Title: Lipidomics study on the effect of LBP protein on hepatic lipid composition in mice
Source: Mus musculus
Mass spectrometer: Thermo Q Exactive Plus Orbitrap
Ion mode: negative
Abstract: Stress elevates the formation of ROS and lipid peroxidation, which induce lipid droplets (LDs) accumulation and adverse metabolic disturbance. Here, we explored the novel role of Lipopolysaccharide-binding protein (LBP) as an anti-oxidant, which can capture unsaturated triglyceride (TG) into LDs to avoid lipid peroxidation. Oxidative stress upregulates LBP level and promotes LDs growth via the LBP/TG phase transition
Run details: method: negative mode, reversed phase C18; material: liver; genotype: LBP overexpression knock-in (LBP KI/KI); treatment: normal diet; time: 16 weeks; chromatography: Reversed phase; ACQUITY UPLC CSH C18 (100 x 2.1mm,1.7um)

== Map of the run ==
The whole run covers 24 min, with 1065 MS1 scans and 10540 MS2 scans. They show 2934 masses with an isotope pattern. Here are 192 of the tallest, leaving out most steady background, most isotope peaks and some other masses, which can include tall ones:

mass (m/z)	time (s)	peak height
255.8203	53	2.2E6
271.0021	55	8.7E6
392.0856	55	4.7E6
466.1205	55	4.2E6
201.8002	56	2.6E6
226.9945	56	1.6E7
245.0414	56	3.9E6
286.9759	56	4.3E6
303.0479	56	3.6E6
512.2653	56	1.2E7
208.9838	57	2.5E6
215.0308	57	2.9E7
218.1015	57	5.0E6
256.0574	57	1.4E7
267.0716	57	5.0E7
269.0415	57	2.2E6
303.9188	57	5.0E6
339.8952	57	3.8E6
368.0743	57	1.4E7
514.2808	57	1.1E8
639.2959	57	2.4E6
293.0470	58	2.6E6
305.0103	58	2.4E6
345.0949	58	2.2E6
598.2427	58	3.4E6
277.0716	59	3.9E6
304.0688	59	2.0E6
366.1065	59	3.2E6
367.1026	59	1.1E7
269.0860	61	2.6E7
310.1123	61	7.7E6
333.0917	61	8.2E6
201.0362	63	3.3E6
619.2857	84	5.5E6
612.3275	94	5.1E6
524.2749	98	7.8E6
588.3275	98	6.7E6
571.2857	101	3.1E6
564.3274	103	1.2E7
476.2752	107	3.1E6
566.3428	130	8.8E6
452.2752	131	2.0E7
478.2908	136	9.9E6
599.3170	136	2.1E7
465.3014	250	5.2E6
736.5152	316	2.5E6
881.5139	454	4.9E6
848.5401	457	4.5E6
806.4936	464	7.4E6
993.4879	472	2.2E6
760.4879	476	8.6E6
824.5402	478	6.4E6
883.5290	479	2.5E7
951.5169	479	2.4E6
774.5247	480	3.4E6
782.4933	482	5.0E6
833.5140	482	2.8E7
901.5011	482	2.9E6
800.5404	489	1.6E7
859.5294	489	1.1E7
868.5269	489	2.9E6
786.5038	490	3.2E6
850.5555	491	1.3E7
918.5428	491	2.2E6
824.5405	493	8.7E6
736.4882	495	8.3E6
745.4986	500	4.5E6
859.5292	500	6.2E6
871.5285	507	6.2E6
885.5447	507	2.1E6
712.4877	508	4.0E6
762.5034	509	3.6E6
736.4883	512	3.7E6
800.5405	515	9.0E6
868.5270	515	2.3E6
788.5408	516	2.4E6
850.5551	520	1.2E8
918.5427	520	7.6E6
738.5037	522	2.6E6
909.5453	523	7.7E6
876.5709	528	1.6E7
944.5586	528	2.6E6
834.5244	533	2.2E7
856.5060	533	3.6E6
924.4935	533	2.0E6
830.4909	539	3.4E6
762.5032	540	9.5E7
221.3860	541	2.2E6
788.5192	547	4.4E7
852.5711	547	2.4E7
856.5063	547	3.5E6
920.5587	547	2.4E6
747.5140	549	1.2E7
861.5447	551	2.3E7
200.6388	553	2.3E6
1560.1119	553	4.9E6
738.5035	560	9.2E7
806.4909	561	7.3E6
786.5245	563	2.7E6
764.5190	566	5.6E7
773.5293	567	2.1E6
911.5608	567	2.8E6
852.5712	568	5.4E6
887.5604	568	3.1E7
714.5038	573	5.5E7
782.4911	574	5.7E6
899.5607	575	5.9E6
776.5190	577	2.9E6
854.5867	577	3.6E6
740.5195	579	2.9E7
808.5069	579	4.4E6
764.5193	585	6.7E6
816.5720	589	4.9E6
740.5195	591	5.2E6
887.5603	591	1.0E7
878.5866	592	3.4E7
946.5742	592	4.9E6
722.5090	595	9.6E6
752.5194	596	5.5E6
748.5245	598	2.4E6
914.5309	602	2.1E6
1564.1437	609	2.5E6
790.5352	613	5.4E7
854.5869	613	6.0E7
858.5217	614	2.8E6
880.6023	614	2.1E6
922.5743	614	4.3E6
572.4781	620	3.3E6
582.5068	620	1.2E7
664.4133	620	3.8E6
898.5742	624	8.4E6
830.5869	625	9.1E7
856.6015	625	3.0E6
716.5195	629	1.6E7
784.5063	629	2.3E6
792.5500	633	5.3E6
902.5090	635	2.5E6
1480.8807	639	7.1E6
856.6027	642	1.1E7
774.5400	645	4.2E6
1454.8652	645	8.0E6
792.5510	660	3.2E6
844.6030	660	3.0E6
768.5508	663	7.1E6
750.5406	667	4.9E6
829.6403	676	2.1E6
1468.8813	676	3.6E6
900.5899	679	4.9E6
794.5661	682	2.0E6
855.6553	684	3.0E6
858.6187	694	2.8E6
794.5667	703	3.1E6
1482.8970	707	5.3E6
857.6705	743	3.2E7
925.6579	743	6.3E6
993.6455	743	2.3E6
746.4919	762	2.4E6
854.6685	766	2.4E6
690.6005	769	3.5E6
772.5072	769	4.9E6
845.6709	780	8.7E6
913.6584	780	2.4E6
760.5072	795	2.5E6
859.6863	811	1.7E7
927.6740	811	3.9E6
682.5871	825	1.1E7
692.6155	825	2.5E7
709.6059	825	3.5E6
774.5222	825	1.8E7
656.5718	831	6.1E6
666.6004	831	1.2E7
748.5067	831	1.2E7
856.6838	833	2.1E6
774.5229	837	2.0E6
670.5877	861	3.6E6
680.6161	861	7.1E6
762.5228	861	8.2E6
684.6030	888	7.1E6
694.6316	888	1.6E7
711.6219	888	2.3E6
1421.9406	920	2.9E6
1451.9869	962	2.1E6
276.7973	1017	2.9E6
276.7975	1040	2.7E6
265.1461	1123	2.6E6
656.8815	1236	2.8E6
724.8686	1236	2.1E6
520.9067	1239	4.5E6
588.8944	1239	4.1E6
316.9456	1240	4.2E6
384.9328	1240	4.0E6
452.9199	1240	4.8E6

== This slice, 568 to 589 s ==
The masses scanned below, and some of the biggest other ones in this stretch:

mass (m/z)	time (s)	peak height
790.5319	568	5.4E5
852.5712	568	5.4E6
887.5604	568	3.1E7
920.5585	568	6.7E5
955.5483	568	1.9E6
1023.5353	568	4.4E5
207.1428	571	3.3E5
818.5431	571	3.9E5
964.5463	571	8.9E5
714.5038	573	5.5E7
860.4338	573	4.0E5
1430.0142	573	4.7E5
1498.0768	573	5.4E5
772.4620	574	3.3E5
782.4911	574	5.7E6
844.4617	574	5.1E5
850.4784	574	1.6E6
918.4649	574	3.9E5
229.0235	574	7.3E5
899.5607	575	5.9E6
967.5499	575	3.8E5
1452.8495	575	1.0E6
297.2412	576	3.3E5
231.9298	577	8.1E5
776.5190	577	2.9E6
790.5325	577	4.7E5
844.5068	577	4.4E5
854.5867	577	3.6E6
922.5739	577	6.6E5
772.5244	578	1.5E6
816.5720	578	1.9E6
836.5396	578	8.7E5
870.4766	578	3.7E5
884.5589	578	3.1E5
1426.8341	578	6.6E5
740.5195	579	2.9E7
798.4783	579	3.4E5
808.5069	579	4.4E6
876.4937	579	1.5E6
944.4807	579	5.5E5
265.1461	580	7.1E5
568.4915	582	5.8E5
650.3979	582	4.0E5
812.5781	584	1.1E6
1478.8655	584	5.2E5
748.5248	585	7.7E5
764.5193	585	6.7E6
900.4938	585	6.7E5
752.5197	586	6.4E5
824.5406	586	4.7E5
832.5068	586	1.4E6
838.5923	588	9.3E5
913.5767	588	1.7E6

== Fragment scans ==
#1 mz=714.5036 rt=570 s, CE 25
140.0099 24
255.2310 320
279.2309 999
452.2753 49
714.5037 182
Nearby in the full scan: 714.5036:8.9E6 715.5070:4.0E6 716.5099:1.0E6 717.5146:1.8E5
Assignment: Level 3: PE 16:0_18:2 | C39H74NO8P | [M-H]-. Double-bond positions are not determined.
Peak formulas, by exact mass: 714.5037 precursor | 452.2753 C21H43NO7P- | 279.2309 C18H31O2- | 255.2310 C16H31O2-

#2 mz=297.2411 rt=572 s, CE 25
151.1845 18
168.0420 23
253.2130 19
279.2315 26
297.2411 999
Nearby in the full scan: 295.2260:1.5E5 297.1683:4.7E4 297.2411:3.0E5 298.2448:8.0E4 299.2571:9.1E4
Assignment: Best ion formula, uncertain: C18H33O3-.

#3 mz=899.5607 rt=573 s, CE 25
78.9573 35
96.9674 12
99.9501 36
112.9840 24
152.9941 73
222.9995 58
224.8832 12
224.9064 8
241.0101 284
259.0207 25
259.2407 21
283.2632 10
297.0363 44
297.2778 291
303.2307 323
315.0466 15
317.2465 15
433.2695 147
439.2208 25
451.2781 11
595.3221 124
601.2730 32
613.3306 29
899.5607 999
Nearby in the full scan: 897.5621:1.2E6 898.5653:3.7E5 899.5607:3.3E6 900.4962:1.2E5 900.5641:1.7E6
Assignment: PI 19:0_20:4, C48H85O13P, [M-H]-; phosphatidylinositol by its class-specific fragments. Chain lengths come from the fragments; sn-positions and double-bond positions are open.
Peak formulas, by exact mass: 899.5607 precursor | 613.3306 C28H54O12P- | 601.2730 C29H46O11P- | 595.3221 C28H52O11P- | 439.2208 C23H36O6P- | 433.2695 C22H42O6P- | 317.2465 C21H33O2- | 315.0466 C9H16O10P- | 303.2307 C20H31O2- | 297.2778 C19H37O2- | 297.0363 C9H14O9P- | 259.2407 C19H31- | 259.0207 C6H12O9P- | 241.0101 C6H10O8P- | 222.9995 C6H8O7P- | 152.9941 C3H6O5P-

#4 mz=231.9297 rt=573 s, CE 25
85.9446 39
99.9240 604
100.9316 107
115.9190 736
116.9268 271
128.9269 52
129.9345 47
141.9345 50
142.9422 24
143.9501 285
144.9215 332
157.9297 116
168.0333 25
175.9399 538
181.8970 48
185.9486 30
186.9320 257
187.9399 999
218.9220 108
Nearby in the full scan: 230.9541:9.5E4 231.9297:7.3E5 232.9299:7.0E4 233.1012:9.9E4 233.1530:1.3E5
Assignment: Reads as inorganic or metal-containing ion. Estimated probability 0.80.

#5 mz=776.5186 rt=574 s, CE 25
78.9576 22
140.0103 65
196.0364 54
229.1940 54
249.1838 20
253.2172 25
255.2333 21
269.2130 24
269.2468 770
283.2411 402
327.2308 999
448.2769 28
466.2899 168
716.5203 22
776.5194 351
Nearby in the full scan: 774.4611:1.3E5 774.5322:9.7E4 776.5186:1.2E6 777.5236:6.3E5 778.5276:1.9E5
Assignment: Fragments are those of a phosphatidylethanolamine. Mass fits PE 17:0_22:6, C44H76NO8P, as [M-H]-. Chain lengths come from the fragments; sn-positions and double-bond positions are open.
Peak formulas, by exact mass: 776.5194 precursor | 466.2899 C22H45NO7P- | 327.2308 C22H31O2- | 283.2411 C21H31- | 269.2468 C17H33O2- | 229.1940 C17H25- | 196.0364 C5H11NO5P- | 140.0103 C2H7NO4P-

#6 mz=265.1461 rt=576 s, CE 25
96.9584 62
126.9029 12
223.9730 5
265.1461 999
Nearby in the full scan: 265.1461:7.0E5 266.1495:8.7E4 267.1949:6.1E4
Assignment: Best ion formula, uncertain: C12H25O4S-. Estimated probability 0.53.
Peak formulas, by exact mass: 265.1461 precursor | 96.9584 HO4S-

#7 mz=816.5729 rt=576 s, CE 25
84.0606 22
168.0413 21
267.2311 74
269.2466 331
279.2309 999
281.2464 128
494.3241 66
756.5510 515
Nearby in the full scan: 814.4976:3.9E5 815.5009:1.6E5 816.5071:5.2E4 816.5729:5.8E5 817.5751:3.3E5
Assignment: [M+HCOO]- of PC 17:0_18:2, C43H82NO8P (rule-based lipid annotation). Double-bond positions are not determined.
Peak formulas, by exact mass: 756.5510 C42H79NO8P- | 281.2464 C18H33O2- | 279.2309 C18H31O2- | 269.2466 C17H33O2- | 267.2311 C17H31O2-

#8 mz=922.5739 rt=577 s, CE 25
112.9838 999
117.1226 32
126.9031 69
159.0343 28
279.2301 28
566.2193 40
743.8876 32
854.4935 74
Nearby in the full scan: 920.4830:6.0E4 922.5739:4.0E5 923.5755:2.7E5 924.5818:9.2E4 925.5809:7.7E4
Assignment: Best ion formula, uncertain: C48H86NNaO12P-. This ion alone may not settle the call. Estimated probability 0.79.
Peak formulas, by exact mass: 112.9838 C2H2NaO4-

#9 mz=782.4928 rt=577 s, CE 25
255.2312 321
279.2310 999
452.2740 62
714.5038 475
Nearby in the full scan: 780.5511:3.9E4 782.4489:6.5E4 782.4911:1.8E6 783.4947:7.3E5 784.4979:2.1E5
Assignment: Comes out with scan 1, and the two masses fit one molecule, C39H74NO8P, as [M-H]- there and [M-H+HCOONa]- here. Probably PE 34:2, C39H74NO8P, as [M-H+HCOONa]-. This ion alone may not settle the call. Estimated probability 0.76.
Peak formulas, by exact mass: 714.5038 C39H73NO8P- | 279.2310 C18H31O2- | 255.2312 C16H31O2-

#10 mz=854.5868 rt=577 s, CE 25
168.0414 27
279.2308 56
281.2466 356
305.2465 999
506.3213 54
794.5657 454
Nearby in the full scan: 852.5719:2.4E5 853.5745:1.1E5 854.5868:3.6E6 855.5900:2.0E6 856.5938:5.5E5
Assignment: [M+HCOO]- of PC 18:1_20:3, C46H84NO8P (rule-based lipid annotation).
Peak formulas, by exact mass: 794.5657 C45H81NO8P- | 506.3213 C25H49NO7P- | 305.2465 C20H33O2- | 281.2466 C18H33O2- | 279.2308 C18H31O2-

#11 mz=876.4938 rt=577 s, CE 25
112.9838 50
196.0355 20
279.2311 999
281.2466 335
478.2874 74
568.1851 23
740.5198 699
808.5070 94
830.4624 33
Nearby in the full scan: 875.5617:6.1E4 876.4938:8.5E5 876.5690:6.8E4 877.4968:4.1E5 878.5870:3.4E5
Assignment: Tentatively the lipid PE 38:6 (C43H74NO8P, [M+CF3COO]-). This ion alone may not settle the call. Estimated probability 0.66.
Peak formulas, by exact mass: 281.2466 C18H33O2-

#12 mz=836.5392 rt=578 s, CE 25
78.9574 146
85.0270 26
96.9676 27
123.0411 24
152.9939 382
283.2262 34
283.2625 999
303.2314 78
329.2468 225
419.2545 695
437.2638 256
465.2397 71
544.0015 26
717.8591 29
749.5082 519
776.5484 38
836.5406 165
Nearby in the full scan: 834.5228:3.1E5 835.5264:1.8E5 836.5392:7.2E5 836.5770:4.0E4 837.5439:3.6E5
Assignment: phosphatidylserine; PS 18:0_22:5; C46H80NO10P; [M-H]-.
Peak formulas, by exact mass: 836.5406 precursor | 749.5082 C43H74O8P- | 437.2638 C21H42O7P- | 329.2468 C22H33O2- | 303.2314 C20H31O2- | 283.2625 C18H35O2- | 152.9939 C3H6O5P-

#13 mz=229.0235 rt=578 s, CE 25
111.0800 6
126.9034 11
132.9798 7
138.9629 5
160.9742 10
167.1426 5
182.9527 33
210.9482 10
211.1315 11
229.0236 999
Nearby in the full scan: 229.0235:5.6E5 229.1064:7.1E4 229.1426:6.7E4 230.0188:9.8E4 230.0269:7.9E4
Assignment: Reads as inorganic or metal-containing ion. Estimated probability 0.80.

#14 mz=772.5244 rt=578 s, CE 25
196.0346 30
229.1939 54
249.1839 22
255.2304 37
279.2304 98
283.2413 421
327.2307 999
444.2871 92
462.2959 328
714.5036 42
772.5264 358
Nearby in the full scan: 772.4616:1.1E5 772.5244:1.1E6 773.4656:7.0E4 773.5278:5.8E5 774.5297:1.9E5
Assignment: Tentatively the lipid PE O-40:8 (C45H76NO7P, [M-H]-). Estimated probability 0.58.
Peak formulas, by exact mass: 772.5264 precursor | 462.2959 C23H45NO6P- | 327.2307 C22H31O2- | 283.2413 C21H31- | 279.2304 C18H31O2- | 229.1939 C17H25-

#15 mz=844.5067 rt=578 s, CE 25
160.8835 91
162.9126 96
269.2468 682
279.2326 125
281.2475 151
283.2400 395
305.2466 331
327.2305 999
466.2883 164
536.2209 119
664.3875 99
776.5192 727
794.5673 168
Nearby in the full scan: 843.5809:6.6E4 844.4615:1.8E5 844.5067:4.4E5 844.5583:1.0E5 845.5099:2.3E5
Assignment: Elutes with scan 5, and the two masses fit one molecule, C44H76NO8P, as [M-H]- there and [M-H+HCOONa]- here. So this ion is probably C45H76NNaO10P-.
Peak formulas, by exact mass: 776.5192 C44H75NO8P- | 466.2883 C20H46NNaO7P- | 327.2305 C22H31O2- | 305.2466 C20H33O2- | 283.2400 C21H31- | 281.2475 C18H33O2- | 269.2468 C17H33O2-

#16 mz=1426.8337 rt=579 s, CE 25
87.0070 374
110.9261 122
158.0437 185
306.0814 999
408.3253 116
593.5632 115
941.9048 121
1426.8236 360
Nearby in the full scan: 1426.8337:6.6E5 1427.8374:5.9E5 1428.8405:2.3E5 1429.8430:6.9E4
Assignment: C69H124N3O27-; most likely C69H125N3O27 as [M-H]-. No structure assigned. This scan alone may not settle the call. Estimated probability 0.82.
Possible structures for C69H125N3O27 [M-H]- (probability): 40% CCCCCCCCCCCCCC=CC(O)C(COC1OC(CO)C(OC2OC(CO)C(OC3OC(CO)C(O)C(O)C3NC(C)=O)C(OC3(C(=O)O)CC(O)C(NC(=O)CO)C(C(O)C(O)CO)O3)C2O)C(O)C1O)NC(=O)CCCCCCCCCCCCCCCCCCC | 60% other
Peak formulas, by exact mass: 1426.8236 precursor | 408.3253 C28H42NO- | 306.0814 C11H16NO9-

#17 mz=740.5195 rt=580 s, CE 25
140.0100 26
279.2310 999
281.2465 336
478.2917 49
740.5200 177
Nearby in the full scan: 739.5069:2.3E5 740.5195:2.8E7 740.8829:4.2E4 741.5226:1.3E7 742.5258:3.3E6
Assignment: Lipid: PE 18:1_18:2 (C41H76NO8P, [M-H]-). Double-bond positions are not determined.
Peak formulas, by exact mass: 740.5200 precursor | 478.2917 C23H45NO7P- | 281.2465 C18H33O2- | 279.2310 C18H31O2-

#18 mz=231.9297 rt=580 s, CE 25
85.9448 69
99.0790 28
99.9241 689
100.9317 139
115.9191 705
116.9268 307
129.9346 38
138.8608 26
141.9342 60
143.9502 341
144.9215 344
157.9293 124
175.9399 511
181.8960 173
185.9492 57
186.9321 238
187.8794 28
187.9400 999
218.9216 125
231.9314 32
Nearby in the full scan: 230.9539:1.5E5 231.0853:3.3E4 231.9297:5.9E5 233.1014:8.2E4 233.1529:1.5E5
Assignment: Reads as inorganic or metal-containing ion. Estimated probability 0.80.

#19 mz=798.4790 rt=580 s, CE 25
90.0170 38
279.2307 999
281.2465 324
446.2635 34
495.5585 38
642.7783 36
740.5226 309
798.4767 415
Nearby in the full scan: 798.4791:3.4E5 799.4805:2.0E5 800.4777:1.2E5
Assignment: Comes out with scan 11, and the two masses fit one molecule, C43H74NO8P, as [M+CF3COO]- there and [M+Cl]- here. Probably PE 38:6, C43H74NO8P, as [M+Cl]-. This ion alone may not settle the call. Estimated probability 0.75.
Peak formulas, by exact mass: 798.4767 precursor | 281.2465 C18H33O2- | 279.2307 C18H31O2-

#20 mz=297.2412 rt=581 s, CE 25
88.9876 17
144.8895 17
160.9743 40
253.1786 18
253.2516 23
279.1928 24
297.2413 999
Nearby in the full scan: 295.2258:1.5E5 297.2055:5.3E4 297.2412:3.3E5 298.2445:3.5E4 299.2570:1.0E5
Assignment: Composition C18H33O3-; not identified further. This scan alone may not settle the call.

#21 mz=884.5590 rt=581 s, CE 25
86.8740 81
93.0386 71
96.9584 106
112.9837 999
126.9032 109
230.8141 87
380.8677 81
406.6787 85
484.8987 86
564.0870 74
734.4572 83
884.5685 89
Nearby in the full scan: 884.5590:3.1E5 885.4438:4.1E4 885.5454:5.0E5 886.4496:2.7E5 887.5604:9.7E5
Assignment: Elutes with scan 7, and the two masses fit one molecule, C43H82NO8P, as [M+HCOO]- there and [M+HCOO+HCOONa]- here. That would make the ion C45H84NNaO12P-.

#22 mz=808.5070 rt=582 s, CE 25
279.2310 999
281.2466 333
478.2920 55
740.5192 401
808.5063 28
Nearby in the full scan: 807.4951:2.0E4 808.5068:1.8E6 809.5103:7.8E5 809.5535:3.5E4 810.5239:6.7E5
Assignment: Comes out with scan 17, and the two masses fit one molecule, C41H76NO8P, as [M-H]- there and [M-H+HCOONa]- here. That would make the ion C42H76NNaO10P-.
Peak formulas, by exact mass: 808.5063 precursor | 740.5192 C41H75NO8P- | 478.2920 C23H45NO7P- | 281.2466 C18H33O2- | 279.2310 C18H31O2-

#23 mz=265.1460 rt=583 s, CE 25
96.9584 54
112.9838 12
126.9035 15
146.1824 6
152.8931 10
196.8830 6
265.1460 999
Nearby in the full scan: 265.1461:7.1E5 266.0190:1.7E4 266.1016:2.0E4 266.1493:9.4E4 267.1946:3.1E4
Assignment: Reads as inorganic or metal-containing ion. Estimated probability 0.80.

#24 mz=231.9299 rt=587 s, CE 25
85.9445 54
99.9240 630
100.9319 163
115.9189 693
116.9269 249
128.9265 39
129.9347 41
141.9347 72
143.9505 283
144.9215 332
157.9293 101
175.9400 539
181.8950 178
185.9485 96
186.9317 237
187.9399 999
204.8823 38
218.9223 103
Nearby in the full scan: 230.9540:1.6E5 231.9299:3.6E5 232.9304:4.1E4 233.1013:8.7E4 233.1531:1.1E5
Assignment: Reads as inorganic or metal-containing ion. Estimated probability 0.80.

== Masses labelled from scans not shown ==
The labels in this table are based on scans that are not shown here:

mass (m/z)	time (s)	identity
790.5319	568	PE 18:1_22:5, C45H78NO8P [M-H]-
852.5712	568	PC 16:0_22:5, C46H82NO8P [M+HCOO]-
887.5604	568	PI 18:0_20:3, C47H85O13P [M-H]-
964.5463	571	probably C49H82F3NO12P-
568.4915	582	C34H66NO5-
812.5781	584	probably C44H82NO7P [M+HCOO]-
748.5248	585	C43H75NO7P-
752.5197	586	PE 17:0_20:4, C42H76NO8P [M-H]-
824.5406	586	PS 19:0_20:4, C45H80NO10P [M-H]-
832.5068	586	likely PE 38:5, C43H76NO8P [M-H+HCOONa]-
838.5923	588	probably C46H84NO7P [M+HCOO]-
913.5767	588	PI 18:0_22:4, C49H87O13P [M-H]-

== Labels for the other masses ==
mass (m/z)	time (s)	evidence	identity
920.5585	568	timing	probably [M+HCOO+HCOONa]- of the molecule that gives 852.5712 (PC 16:0_22:5)
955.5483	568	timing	probably [M-H+HCOONa]- of the molecule that gives 887.5604 (PI 18:0_20:3)
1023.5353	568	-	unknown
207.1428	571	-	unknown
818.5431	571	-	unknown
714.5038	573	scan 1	PE 16:0_18:2, C39H74NO8P [M-H]-
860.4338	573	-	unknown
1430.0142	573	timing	probably [2M-H]- of the molecule that gives 714.5038 (PE 16:0_18:2)
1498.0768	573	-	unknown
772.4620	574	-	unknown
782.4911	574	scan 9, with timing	probably [M-H+HCOONa]- of the molecule that gives 714.5038 (PE 16:0_18:2)
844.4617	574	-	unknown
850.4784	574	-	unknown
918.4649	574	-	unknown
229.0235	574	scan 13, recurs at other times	probably an inorganic or metal-containing ion (perhaps background, or a peak's tail)
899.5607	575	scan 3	PI 19:0_20:4, C48H85O13P [M-H]-
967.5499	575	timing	probably [M-H+HCOONa]- of the molecule that gives 899.5607 (PI 19:0_20:4)
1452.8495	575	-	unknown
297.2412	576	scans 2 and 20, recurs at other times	tentatively C18H33O3- (perhaps background, or a peak's tail)
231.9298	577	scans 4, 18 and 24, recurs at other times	probably an inorganic or metal-containing ion (perhaps background, or a peak's tail)
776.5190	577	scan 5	PE 17:0_22:6, C44H76NO8P [M-H]-
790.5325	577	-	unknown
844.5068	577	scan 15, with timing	probably [M-H+HCOONa]- of the molecule that gives 776.5190 (PE 17:0_22:6)
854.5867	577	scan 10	PC 18:1_20:3, C46H84NO8P [M+HCOO]-
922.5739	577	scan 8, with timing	probably [M+HCOO+HCOONa]- of the molecule that gives 854.5867 (PC 18:1_20:3)
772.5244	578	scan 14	tentatively PE O-40:8, C45H76NO7P [M-H]-
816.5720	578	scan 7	PC 17:0_18:2, C43H82NO8P [M+HCOO]-
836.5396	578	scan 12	PS 18:0_22:5, C46H80NO10P [M-H]-
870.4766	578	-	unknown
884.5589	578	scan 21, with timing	probably [M+HCOO+HCOONa]- of the molecule that gives 816.5720 (PC 17:0_18:2)
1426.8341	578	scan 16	probably C69H125N3O27 [M-H]-
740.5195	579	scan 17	PE 18:1_18:2, C41H76NO8P [M-H]-
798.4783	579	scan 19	likely PE 38:6, C43H74NO8P [M+Cl]-
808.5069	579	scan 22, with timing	probably [M-H+HCOONa]- of the molecule that gives 740.5195 (PE 18:1_18:2)
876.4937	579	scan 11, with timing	probably [M+CF3COO]- of the molecule that gives 798.4783 (likely PE 38:6)
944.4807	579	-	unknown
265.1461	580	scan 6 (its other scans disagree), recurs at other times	tentatively C12H25O4S- (perhaps background, or a peak's tail)
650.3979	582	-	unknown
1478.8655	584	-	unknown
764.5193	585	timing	probably [M-H]- of the molecule that gives 832.5068 (likely PE 38:5)
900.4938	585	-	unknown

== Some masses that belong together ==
- At 568 s, 2 masses probably come from one molecule, PI 18:0_20:3 (C47H85O13P): 887.5604 [M-H]- and 955.5483 [M-H+HCOONa]-.
- At 568 s, 2 masses probably come from one molecule, PC 16:0_22:5 (C46H82NO8P): 852.5712 [M+HCOO]- and 920.5585 [M+HCOO+HCOONa]-.
- At 573 s, 3 masses probably come from one molecule, PE 16:0_18:2 (C39H74NO8P): 714.5038 [M-H]-, 782.4911 [M-H+HCOONa]- and 1430.0142 [2M-H]-.
- At 575 s, 2 masses probably come from one molecule, PI 19:0_20:4 (C48H85O13P): 899.5607 [M-H]- and 967.5499 [M-H+HCOONa]-.
- At 577 s, 2 masses probably come from one molecule, PC 18:1_20:3 (C46H84NO8P): 854.5867 [M+HCOO]- and 922.5739 [M+HCOO+HCOONa]-.
- At 577 s, 2 masses probably come from one molecule, PE 17:0_22:6 (C44H76NO8P): 776.5190 [M-H]- and 844.5068 [M-H+HCOONa]-.
- At 578 s, 2 masses probably come from one molecule, PC 17:0_18:2 (C43H82NO8P): 816.5720 [M+HCOO]- and 884.5589 [M+HCOO+HCOONa]-.
- At 579 s, 2 masses probably come from one molecule, PE 18:1_18:2 (C41H76NO8P): 740.5195 [M-H]- and 808.5069 [M-H+HCOONa]-.
- At 579 s, 2 masses probably come from one molecule, likely PE 38:6 (C43H74NO8P): 798.4783 [M+Cl]- and 876.4937 [M+CF3COO]-.
- At 586 s, 2 masses probably come from one molecule, likely PE 38:5 (C43H76NO8P): 832.5068 [M-H+HCOONa]- and 764.5193 [M-H]-.